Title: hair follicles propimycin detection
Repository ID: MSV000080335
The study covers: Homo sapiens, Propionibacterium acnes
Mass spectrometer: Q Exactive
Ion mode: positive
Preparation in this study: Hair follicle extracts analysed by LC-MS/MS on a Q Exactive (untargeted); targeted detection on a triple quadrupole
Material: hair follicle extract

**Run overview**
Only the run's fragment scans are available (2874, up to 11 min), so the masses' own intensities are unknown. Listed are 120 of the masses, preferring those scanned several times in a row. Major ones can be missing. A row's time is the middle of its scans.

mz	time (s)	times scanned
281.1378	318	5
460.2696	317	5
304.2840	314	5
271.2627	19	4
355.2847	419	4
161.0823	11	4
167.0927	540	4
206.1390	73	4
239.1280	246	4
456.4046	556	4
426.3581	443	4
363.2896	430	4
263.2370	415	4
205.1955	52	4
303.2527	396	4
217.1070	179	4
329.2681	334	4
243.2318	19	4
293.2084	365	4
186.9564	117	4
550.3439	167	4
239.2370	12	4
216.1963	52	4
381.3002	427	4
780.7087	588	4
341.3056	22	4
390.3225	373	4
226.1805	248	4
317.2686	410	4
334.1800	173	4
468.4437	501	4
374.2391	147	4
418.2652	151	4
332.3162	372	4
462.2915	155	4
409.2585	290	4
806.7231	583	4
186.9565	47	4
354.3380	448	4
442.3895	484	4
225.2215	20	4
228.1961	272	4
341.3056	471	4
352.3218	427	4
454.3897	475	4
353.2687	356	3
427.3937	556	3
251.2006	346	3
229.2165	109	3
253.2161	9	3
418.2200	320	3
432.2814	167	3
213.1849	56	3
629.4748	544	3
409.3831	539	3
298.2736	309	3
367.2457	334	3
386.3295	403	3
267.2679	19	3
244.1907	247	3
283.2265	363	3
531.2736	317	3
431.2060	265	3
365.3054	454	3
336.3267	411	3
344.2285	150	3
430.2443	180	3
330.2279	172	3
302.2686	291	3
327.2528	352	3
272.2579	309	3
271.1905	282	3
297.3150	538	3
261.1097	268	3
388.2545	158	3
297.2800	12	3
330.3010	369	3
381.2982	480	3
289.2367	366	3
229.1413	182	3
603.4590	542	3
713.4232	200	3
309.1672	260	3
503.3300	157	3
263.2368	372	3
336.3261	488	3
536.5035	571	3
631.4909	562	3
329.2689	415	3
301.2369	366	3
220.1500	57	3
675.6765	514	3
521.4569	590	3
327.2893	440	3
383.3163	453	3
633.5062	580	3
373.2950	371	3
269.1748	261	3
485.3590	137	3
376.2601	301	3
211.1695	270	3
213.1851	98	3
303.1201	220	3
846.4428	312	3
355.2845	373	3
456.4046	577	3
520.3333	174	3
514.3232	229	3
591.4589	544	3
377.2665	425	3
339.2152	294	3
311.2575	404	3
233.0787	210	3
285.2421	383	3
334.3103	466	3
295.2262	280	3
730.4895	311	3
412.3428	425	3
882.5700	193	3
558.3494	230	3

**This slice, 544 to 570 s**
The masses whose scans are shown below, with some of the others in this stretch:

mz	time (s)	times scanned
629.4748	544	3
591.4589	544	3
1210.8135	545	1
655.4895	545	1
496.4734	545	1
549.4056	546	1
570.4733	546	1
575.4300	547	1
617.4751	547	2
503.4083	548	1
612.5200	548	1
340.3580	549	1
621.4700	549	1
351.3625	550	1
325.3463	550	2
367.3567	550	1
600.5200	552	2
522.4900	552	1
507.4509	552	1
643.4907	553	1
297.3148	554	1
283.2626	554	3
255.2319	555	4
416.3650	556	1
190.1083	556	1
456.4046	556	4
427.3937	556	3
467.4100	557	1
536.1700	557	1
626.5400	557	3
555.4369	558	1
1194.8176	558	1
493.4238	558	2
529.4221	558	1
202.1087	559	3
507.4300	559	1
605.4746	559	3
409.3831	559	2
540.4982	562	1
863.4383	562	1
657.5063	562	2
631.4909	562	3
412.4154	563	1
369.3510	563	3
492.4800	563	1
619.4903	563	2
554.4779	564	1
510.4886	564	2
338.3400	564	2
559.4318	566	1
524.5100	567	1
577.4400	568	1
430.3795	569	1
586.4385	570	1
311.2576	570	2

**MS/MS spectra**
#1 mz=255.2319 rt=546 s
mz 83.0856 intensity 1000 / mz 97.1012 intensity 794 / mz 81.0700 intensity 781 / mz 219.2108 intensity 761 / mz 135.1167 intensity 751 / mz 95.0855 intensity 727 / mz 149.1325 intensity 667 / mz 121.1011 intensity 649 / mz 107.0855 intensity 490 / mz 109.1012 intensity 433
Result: Composition C16H31O2+; not identified further. Confidence 1.00. Likely class: Fatty Acyls.
Peak assignments: m/z 219.2108 C16H27+ | m/z 109.1012 C8H13+ | m/z 107.0855 C8H11+ | m/z 97.1012 C7H13+ | m/z 95.0855 C7H11+ | m/z 83.0856 C6H11+ | m/z 81.0700 C6H9+

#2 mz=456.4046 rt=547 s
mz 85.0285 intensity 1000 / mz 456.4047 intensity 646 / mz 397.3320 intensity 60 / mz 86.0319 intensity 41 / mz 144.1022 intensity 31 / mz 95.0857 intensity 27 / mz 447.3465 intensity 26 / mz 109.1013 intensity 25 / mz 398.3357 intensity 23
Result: acylcarnitine; CAR 20:0; C27H53NO4; [M+H]+.
Peak assignments: m/z 456.4047 precursor | m/z 397.3320 C24H45O4+ | m/z 85.0285 C4H5O2+

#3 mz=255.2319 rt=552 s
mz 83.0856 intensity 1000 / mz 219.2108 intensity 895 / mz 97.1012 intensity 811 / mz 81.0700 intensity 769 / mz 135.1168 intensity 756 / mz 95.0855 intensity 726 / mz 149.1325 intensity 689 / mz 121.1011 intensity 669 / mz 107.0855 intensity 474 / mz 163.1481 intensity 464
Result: Composition C16H31O2+; not identified further. Confidence 1.00. Likely class: Fatty Acyls.
Peak assignments: m/z 219.2108 C16H27+ | m/z 107.0855 C8H11+ | m/z 97.1012 C7H13+ | m/z 95.0855 C7H11+ | m/z 83.0856 C6H11+ | m/z 81.0700 C6H9+

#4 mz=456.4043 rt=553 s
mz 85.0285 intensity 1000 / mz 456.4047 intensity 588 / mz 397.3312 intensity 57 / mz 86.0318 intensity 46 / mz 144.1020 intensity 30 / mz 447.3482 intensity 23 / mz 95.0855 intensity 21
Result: acylcarnitine; CAR 20:0; C27H53NO4; [M+H]+.
Peak assignments: m/z 456.4047 precursor | m/z 397.3312 C24H45O4+ | m/z 85.0285 C4H5O2+

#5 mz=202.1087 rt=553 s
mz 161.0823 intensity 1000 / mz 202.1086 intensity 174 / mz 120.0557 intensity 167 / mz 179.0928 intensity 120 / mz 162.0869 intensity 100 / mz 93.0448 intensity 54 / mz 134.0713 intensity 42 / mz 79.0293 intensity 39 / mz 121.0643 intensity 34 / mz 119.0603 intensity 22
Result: Composition C10H12N5+; not identified further. Confidence 0.99.
Peak assignments: m/z 202.1086 precursor | m/z 161.0823 C8H9N4+ | m/z 134.0713 C7H8N3+ | m/z 120.0557 C6H6N3+ | m/z 93.0448 C5H5N2+

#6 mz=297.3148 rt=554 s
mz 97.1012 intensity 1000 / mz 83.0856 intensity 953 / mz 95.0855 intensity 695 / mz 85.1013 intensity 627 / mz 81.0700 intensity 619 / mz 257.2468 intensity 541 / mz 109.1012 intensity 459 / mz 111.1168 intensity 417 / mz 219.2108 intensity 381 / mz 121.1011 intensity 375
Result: Best ion formula, uncertain: C20H41O+. Confidence 0.78.
Peak assignments: m/z 111.1168 C8H15+ | m/z 109.1012 C8H13+ | m/z 97.1012 C7H13+ | m/z 95.0855 C7H11+ | m/z 85.1013 C6H13+ | m/z 83.0856 C6H11+ | m/z 81.0700 C6H9+

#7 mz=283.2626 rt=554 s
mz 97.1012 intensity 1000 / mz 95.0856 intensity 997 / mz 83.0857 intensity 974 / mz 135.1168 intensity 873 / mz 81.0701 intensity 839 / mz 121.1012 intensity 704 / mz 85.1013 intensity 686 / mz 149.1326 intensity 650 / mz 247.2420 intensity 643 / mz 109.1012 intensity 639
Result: Composition C18H35O2+; not identified further. Confidence 1.00.
Peak assignments: m/z 247.2420 C18H31+ | m/z 109.1012 C8H13+ | m/z 97.1012 C7H13+ | m/z 95.0856 C7H11+ | m/z 85.1013 C6H13+ | m/z 83.0857 C6H11+ | m/z 81.0701 C6H9+

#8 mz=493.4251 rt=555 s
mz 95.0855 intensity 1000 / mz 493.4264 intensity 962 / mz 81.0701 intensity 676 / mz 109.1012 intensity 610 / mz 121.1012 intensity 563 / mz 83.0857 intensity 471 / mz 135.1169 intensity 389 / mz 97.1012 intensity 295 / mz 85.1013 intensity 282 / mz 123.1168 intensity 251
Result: C31H57O4+; most likely C31H58O5 as [M+H-H2O]+. No structure assigned. Confidence 0.91. Likely class: Glycerolipids.
Peak assignments: m/z 493.4264 precursor | m/z 109.1012 C8H13+ | m/z 97.1012 C7H13+ | m/z 95.0855 C7H11+ | m/z 85.1013 C6H13+ | m/z 83.0857 C6H11+ | m/z 81.0701 C6H9+

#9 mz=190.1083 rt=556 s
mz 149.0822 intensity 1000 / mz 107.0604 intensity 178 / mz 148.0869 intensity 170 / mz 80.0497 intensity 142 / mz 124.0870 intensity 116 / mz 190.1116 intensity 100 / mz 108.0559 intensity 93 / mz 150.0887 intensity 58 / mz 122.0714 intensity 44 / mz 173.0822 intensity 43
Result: Composition C9H12N5+; not identified further. Confidence 0.97.
Peak assignments: m/z 173.0822 C9H9N4+ | m/z 149.0822 C7H9N4+ | m/z 148.0869 C8H10N3+ | m/z 124.0870 C6H10N3+ | m/z 122.0714 C6H8N3+ | m/z 108.0559 C5H6N3+ | m/z 107.0604 C6H7N2+ | m/z 80.0497 C5H6N+

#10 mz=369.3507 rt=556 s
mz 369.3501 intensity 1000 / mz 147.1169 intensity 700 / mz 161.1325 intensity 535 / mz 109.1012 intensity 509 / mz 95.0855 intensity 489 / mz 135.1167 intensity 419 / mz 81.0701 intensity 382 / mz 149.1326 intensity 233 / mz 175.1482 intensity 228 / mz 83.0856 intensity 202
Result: Composition C27H45+; not identified further. Confidence 1.00. Likely class: Steroids and steroid derivatives.
Peak assignments: m/z 369.3501 precursor | m/z 175.1482 C13H19+ | m/z 161.1325 C12H17+ | m/z 147.1169 C11H15+ | m/z 109.1012 C8H13+ | m/z 95.0855 C7H11+ | m/z 83.0856 C6H11+ | m/z 81.0701 C6H9+

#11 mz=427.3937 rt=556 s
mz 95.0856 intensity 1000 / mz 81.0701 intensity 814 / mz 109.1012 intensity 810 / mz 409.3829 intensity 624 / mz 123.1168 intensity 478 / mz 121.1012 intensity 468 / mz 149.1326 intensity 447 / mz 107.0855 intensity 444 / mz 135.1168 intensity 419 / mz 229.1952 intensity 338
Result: C30H51O+; most likely C30H50O as [M+H]+. No structure assigned. Confidence 0.92. Likely class: Prenol lipids.
Peak assignments: m/z 409.3829 C30H49+ | m/z 229.1952 C17H25+ | m/z 109.1012 C8H13+ | m/z 107.0855 C8H11+ | m/z 95.0856 C7H11+ | m/z 81.0701 C6H9+
Structure candidates for C30H50O [M+H]+, most likely first: 0.48 Friedelin, CC1C(=O)CCC2C1(C)CCC1C2(C)CCC2(C)C3CC(C)(C)CCC3(C)CCC12C | 0.08 Germanicol, CC1(C)C=C2C3CCC4C5(C)CCC(O)C(C)(C)C5CCC4(C)C3(C)CCC2(C)CC1 | 0.05 CC1C(=O)CCC2C1(C)CCC1(C)C3(C)CCC4(C)CCC(C)(C)CC4C3CCC21C | 0.03 CC1CC(C)(C)CC2C1CCC1(C)C3CCC4(C)C(C)C(=O)CCC4C3(C)CCC21C | 0.36 none of these

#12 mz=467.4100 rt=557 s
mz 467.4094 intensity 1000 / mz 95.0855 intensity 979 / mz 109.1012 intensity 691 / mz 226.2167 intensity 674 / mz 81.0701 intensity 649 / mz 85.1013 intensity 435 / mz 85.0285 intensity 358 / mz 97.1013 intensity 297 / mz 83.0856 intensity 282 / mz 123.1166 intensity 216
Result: Fragments with one fitting formula: 109.1012 C8H13+, 97.1013 C7H13+, 95.0855 C7H11+, 85.1013 C6H13+, 85.0285 C4H5O2+, 83.0856 C6H11+, 81.0701 C6H9+.

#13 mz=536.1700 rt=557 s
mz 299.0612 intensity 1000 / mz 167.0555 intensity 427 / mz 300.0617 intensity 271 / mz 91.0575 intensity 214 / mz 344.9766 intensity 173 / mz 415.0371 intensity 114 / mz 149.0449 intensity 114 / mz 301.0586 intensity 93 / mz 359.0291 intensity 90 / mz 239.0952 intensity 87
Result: Reads as siloxane background ion. Confidence 0.95.

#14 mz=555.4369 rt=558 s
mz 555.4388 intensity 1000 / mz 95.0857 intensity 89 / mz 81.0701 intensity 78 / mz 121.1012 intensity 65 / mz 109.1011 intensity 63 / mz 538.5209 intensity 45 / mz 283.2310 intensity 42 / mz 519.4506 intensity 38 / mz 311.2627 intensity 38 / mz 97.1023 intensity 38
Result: Fragments with one fitting formula: 109.1011 C8H13+, 95.0857 C7H11+, 81.0701 C6H9+.

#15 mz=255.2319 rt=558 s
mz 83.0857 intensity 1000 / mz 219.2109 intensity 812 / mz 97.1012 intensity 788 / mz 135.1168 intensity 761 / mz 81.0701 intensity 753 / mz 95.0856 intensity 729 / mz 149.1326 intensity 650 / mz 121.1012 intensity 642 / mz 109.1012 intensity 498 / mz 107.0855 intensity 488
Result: Composition C16H31O2+; not identified further. Confidence 1.00. Likely class: Fatty Acyls.
Peak assignments: m/z 219.2109 C16H27+ | m/z 109.1012 C8H13+ | m/z 107.0855 C8H11+ | m/z 97.1012 C7H13+ | m/z 95.0856 C7H11+ | m/z 83.0857 C6H11+ | m/z 81.0701 C6H9+

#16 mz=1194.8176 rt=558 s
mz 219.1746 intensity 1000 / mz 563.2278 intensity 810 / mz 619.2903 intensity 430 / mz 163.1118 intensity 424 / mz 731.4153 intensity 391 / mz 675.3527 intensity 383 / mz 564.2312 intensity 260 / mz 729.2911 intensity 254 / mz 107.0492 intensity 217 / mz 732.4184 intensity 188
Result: [M+NH4]+ of C73H108O12, probably Antioxidant 1010, CC(C)(C)c1cc(CCC(=O)OCC(COC(=O)CCc2cc(C(C)(C)C)c(O)c(C(C)(C)C)c2)(COC(=O)CCc2cc(C(C)(C)C)c(O)c(C(C)(C)C)c2)COC(=O)CCc2cc(C(C)(C)C)c(O)c(C(C)(C)C)c2)cc(C(C)(C)C)c1O. Confidence 0.83.
Peak assignments: m/z 731.4153 C44H59O9+ | m/z 729.2911 C41H45O12+ | m/z 675.3527 C40H51O9+ | m/z 219.1746 C15H23O+ (*Cc1cc(C(C)(C)C)c(O)c(C(C)(C)C)c1) | m/z 163.1118 C11H15O+ | m/z 107.0492 C7H7O+ hydroxybenzyl
Structure candidates for C73H108O12 [M+NH4]+, most likely first: 0.83 Antioxidant 1010, CC(C)(C)c1cc(CCC(=O)OCC(COC(=O)CCc2cc(C(C)(C)C)c(O)c(C(C)(C)C)c2)(COC(=O)CCc2cc(C(C)(C)C)c(O)c(C(C)(C)C)c2)COC(=O)CCc2cc(C(C)(C)C)c(O)c(C(C)(C)C)c2)cc(C(C)(C)C)c1O | 0.17 none of these

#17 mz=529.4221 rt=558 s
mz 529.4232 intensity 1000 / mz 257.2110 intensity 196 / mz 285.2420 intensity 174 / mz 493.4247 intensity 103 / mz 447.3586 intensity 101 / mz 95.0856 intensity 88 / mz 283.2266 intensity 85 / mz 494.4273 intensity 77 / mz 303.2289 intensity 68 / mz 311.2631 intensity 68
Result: Fragments with one fitting formula: 95.0856 C7H11+.

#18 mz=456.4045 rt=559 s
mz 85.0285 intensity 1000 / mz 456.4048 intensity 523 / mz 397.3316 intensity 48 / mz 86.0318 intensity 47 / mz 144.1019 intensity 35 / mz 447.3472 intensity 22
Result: acylcarnitine; CAR 20:0; C27H53NO4; [M+H]+. Branching and the place of the chain on the backbone are not determined.
Peak assignments: m/z 456.4048 precursor | m/z 397.3316 C24H45O4+ | m/z 85.0285 C4H5O2+

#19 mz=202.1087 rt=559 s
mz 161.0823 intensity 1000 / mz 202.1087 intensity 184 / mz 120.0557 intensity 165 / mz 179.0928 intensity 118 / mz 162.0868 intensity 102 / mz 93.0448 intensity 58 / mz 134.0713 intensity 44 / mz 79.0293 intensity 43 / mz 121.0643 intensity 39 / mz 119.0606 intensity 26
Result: Composition C10H12N5+; not identified further. Confidence 0.99.
Peak assignments: m/z 202.1087 precursor | m/z 161.0823 C8H9N4+ | m/z 134.0713 C7H8N3+ | m/z 120.0557 C6H6N3+ | m/z 93.0448 C5H5N2+ | m/z 79.0293 C4H3N2+

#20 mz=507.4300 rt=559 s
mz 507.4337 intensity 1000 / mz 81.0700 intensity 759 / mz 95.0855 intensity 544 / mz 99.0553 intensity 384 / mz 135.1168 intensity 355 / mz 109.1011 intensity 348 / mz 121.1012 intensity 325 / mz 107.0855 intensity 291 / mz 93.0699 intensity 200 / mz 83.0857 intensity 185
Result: Fragments with one fitting formula: 109.1011 C8H13+, 107.0855 C8H11+, 99.0553 C4H7N2O+, 95.0855 C7H11+, 93.0699 C7H9+, 83.0857 C6H11+, 81.0700 C6H9+. Ranked ion formulas (unconfirmed): C34H55N2O+ 0.43.

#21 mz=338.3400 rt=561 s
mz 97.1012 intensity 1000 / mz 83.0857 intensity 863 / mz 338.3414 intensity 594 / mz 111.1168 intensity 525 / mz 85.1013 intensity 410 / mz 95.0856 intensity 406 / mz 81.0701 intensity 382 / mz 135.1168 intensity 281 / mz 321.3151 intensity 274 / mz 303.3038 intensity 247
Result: Tentatively the lipid FA 22:1 amide (C22H43NO, [M+H]+). Confidence 0.52.
Peak assignments: m/z 338.3414 precursor | m/z 321.3151 C22H41O+ | m/z 303.3038 C22H39+ | m/z 111.1168 C8H15+ | m/z 97.1012 C7H13+ | m/z 95.0856 C7H11+ | m/z 85.1013 C6H13+ | m/z 83.0857 C6H11+ | m/z 81.0701 C6H9+

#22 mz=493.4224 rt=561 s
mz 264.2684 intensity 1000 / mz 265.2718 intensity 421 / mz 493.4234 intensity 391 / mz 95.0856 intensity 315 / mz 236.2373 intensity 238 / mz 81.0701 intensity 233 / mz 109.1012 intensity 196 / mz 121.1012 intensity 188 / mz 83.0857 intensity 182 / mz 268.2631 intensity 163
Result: Best ion formula, uncertain: C31H57O4+. A better scan would help confirm this. Some main peaks are unassigned, so the spectrum may be mixed.

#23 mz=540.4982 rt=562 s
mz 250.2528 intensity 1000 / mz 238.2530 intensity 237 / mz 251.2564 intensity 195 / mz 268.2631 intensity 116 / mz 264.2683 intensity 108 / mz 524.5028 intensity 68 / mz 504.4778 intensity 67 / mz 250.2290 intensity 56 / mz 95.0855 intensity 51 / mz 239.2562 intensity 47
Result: Composition C33H66NO4+; not identified further. Confidence 1.00.
Peak assignments: m/z 504.4778 C33H62NO2+ | m/z 268.2631 C17H34NO+ | m/z 264.2683 C18H34N+ | m/z 250.2528 C17H32N+ | m/z 238.2530 C16H32N+ | m/z 95.0855 C7H11+

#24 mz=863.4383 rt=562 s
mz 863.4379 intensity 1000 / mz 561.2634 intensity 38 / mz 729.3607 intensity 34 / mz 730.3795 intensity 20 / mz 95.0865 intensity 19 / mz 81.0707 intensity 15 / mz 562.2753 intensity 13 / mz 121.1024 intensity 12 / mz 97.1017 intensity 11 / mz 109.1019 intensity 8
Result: Best ion formula, uncertain: C43H68NaO16+. A better scan would help confirm this. Confidence 0.76.
Peak assignments: m/z 863.4379 precursor | m/z 730.3795 C36H58O15+• | m/z 109.1019 C8H13+ | m/z 97.1017 C7H13+ | m/z 95.0865 C7H11+ | m/z 81.0707 C6H9+

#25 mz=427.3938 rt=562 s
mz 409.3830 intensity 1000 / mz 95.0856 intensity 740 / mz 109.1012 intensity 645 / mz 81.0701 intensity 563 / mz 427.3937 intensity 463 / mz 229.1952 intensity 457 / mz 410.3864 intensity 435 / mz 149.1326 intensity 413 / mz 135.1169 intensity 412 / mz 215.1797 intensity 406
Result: C30H51O+; most likely C30H50O as [M+H]+. No structure assigned. Confidence 0.94.
Peak assignments: m/z 427.3937 precursor | m/z 409.3830 C30H49+ | m/z 229.1952 C17H25+ | m/z 215.1797 C16H23+ | m/z 109.1012 C8H13+ | m/z 95.0856 C7H11+ | m/z 81.0701 C6H9+
Structure candidates for C30H50O [M+H]+, most likely first: 0.14 Citrostadienol, CC=C(CCC(C)C1CCC2C3=CCC4C(C)C(O)CCC4(C)C3CCC21C)C(C)C | 0.07 obtusifoliol, C=C(CCC(C)C1CCC2(C)C3=C(CCC12C)C1(C)CCC(O)C(C)C1CC3)C(C)C | 0.79 none of these

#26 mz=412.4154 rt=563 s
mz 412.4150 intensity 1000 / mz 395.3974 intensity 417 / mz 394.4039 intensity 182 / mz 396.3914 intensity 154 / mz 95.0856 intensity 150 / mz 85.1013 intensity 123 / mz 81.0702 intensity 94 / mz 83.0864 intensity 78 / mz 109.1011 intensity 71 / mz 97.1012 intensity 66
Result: Best ion formula, uncertain: C26H54NO2+. Confidence 0.59.
Peak assignments: m/z 412.4150 precursor | m/z 394.4039 C26H52NO+ | m/z 109.1011 C8H13+ | m/z 97.1012 C7H13+ | m/z 95.0856 C7H11+ | m/z 85.1013 C6H13+ | m/z 83.0864 C6H11+ | m/z 81.0702 C6H9+
Structure candidates for C26H53NO2 [M+H]+, most likely first: 0.25 NAE 24:0, CCCCCCCCCCCCCCCCCCCCCCCC(=O)NCCO | 0.75 none of these

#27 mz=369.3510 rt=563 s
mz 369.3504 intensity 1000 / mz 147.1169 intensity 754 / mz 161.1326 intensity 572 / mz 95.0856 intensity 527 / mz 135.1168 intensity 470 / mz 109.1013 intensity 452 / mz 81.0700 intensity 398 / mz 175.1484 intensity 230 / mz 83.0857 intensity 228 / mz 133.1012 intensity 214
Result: Composition C27H45+; not identified further. Confidence 1.00. Likely class: Steroids and steroid derivatives.
Peak assignments: m/z 369.3504 precursor | m/z 175.1484 C13H19+ | m/z 161.1326 C12H17+ | m/z 147.1169 C11H15+ | m/z 133.1012 C10H13+ | m/z 109.1013 C8H13+ | m/z 95.0856 C7H11+ | m/z 83.0857 C6H11+ | m/z 81.0700 C6H9+

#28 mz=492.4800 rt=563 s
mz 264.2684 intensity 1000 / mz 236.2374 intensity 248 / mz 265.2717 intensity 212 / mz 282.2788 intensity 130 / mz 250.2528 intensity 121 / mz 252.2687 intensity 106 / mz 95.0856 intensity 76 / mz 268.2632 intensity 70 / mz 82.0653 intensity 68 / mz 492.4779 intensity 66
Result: Level 3: Cer 18:1;O2/14:0 | C32H63NO3 | [M+H-H2O]+. Double-bond positions are not determined.
Peak assignments: m/z 492.4779 precursor | m/z 282.2788 C18H36NO+ | m/z 268.2632 C17H34NO+ | m/z 264.2684 C18H34N+ | m/z 252.2687 C17H34N+ | m/z 250.2528 C17H32N+ | m/z 236.2374 C16H30N+ | m/z 95.0856 C7H11+ | m/z 82.0653 C5H8N+

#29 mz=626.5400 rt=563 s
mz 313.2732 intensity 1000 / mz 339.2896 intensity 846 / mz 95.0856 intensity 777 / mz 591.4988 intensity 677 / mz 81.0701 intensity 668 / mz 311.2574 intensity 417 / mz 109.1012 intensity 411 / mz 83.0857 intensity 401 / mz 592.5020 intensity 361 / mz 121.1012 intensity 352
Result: Best ion formula, uncertain: C37H72NO6+.
Peak assignments: m/z 591.4988 C37H67O5+ | m/z 339.2896 C21H39O3+ | m/z 313.2732 C19H37O3+ | m/z 311.2574 C19H35O3+ | m/z 109.1012 C8H13+ | m/z 95.0856 C7H11+ | m/z 83.0857 C6H11+ | m/z 81.0701 C6H9+

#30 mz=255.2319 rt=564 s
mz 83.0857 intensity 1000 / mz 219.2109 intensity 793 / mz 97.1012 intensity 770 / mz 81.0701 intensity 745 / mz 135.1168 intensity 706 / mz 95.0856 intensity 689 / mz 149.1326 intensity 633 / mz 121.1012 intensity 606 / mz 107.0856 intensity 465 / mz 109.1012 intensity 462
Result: Composition C16H31O2+; not identified further. Confidence 1.00. Likely class: Fatty Acyls.
Peak assignments: m/z 219.2109 C16H27+ | m/z 109.1012 C8H13+ | m/z 107.0856 C8H11+ | m/z 97.1012 C7H13+ | m/z 95.0856 C7H11+ | m/z 83.0857 C6H11+ | m/z 81.0701 C6H9+

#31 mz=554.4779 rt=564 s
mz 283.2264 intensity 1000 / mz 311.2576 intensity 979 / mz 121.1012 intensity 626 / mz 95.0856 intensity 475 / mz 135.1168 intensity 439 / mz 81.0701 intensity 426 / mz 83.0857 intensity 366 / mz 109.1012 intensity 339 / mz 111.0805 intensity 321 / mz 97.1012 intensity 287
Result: [M+NH4]+ of DG 14:1_16:1, C33H60O5 (rule-based lipid annotation).
Peak assignments: m/z 311.2576 C19H35O3+ | m/z 283.2264 C17H31O3+ | m/z 111.0805 C7H11O+ | m/z 109.1012 C8H13+ | m/z 97.1012 C7H13+ | m/z 95.0856 C7H11+ | m/z 83.0857 C6H11+ | m/z 81.0701 C6H9+

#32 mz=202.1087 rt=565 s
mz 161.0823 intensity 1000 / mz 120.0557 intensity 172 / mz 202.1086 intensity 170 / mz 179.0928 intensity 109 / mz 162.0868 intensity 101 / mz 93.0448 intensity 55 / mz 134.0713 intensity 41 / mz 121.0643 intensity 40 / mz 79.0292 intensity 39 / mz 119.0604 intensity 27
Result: Composition C10H12N5+; not identified further. Confidence 0.99.
Peak assignments: m/z 202.1086 precursor | m/z 161.0823 C8H9N4+ | m/z 134.0713 C7H8N3+ | m/z 120.0557 C6H6N3+ | m/z 93.0448 C5H5N2+

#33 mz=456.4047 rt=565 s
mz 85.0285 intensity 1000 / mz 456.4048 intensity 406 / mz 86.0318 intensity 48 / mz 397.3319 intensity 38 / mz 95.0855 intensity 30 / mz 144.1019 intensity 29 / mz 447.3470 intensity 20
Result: Level 3: CAR 20:0 | C27H53NO4 | [M+H]+. Branching and the place of the chain on the backbone are not determined.
Peak assignments: m/z 456.4048 precursor | m/z 85.0285 C4H5O2+

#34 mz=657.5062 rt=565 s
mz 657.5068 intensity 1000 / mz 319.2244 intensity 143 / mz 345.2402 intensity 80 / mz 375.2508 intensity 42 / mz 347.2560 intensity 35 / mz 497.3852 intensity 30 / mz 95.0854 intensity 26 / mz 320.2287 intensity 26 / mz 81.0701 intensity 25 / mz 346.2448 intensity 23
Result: Best ion formula, uncertain: C39H70NaO6+.
Peak assignments: m/z 657.5068 precursor | m/z 497.3852 C29H53O6+ | m/z 375.2508 C21H36NaO4+ | m/z 347.2560 C20H36NaO3+ | m/z 345.2402 C20H34NaO3+ | m/z 319.2244 C18H32NaO3+ | m/z 95.0854 C7H11+ | m/z 81.0701 C6H9+

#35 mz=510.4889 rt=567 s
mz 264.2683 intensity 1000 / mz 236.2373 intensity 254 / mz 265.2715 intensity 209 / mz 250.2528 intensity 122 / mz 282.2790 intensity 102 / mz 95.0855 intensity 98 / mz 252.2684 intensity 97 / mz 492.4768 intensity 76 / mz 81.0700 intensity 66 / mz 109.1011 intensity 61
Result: Elutes with scan 28, and together they fit one molecule, C32H63NO3, as [M+H-H2O]+ there and [M+H]+ here. ceramide; Cer 18:1;O2/14:0; C32H63NO3; [M+H]+. Double-bond positions are not determined.
Peak assignments: m/z 492.4768 C32H62NO2+ | m/z 282.2790 C18H36NO+ | m/z 264.2683 C18H34N+ | m/z 252.2684 C17H34N+ | m/z 250.2528 C17H32N+ | m/z 236.2373 C16H30N+ | m/z 109.1011 C8H13+ | m/z 95.0855 C7H11+ | m/z 81.0700 C6H9+

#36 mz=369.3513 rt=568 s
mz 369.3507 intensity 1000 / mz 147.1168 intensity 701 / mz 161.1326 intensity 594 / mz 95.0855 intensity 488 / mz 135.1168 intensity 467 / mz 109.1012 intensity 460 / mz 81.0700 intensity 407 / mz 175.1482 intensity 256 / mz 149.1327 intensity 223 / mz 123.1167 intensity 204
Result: Composition C27H45+; not identified further. Confidence 1.00. Likely class: Steroids and steroid derivatives.
Peak assignments: m/z 369.3507 precursor | m/z 175.1482 C13H19+ | m/z 161.1326 C12H17+ | m/z 147.1168 C11H15+ | m/z 109.1012 C8H13+ | m/z 95.0855 C7H11+ | m/z 81.0700 C6H9+

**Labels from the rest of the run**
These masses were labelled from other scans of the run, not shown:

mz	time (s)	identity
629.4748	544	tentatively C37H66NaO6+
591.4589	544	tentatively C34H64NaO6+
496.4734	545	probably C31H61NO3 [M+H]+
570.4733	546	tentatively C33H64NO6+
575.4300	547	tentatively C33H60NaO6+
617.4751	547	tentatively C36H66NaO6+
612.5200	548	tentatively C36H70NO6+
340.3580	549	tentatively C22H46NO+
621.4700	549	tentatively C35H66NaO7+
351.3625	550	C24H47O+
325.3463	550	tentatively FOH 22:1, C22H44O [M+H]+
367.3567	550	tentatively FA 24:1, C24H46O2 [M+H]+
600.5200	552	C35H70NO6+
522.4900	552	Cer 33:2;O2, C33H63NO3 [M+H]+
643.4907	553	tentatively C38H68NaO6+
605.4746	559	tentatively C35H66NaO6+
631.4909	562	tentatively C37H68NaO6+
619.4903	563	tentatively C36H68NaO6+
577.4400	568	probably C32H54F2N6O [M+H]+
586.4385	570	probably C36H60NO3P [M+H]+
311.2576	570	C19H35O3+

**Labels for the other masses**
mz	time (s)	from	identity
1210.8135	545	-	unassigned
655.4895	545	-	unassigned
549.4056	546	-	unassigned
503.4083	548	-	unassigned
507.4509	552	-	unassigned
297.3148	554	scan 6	tentatively C20H41O+
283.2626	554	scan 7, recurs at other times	C18H35O2+ (perhaps background, or a peak's tail)
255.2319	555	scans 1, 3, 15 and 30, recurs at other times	C16H31O2+ (perhaps background, or a peak's tail)
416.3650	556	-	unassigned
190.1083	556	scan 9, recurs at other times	C9H12N5+ (perhaps background, or a peak's tail)
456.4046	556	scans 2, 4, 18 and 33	CAR 20:0, C27H53NO4 [M+H]+
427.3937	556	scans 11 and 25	probably C30H50O [M+H]+
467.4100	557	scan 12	unassigned
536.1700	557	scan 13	probably a siloxane background ion
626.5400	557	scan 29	tentatively C37H72NO6+
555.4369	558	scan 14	unassigned
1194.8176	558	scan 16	likely Antioxidant 1010, C73H108O12 [M+NH4]+, usually a lab contaminant
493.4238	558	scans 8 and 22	probably C31H58O5 [M+H-H2O]+
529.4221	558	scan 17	unassigned
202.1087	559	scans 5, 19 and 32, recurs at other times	C10H12N5+ (perhaps background, or a peak's tail)
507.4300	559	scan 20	unassigned
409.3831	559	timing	probably [M+H-H2O]+ of the molecule that gives 427.3937 (C30H50O)
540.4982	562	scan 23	C33H66NO4+
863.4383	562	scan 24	tentatively C43H68NaO16+
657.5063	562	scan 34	tentatively C39H70NaO6+
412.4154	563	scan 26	tentatively C26H54NO2+
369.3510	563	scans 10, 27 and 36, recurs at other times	C27H45+ (perhaps background, or a peak's tail)
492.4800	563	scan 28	Cer 18:1;O2/14:0, C32H63NO3 [M+H-H2O]+
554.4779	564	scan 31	DG 14:1_16:1, C33H60O5 [M+NH4]+
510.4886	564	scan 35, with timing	probably [M+H]+ of the molecule that gives 492.4800 (Cer 18:1;O2/14:0)
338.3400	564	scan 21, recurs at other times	tentatively FA 22:1 amide, C22H43NO [M+H]+, usually a lab contaminant (perhaps background, or a peak's tail)
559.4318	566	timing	probably [M+Na]+ of the molecule that gives 554.4779 (DG 14:1_16:1)
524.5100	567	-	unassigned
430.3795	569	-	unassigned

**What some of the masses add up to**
- At 556 s, 2 masses probably come from one molecule, C30H50O: 427.3937 [M+H]+ and 409.3831 [M+H-H2O]+.
- At 563 s, 2 masses probably come from one molecule, Cer 18:1;O2/14:0 (C32H63NO3): 492.4800 [M+H-H2O]+ and 510.4886 [M+H]+.
- At 564 s, 2 masses probably come from one molecule, DG 14:1_16:1 (C33H60O5): 554.4779 [M+NH4]+ and 559.4318 [M+Na]+.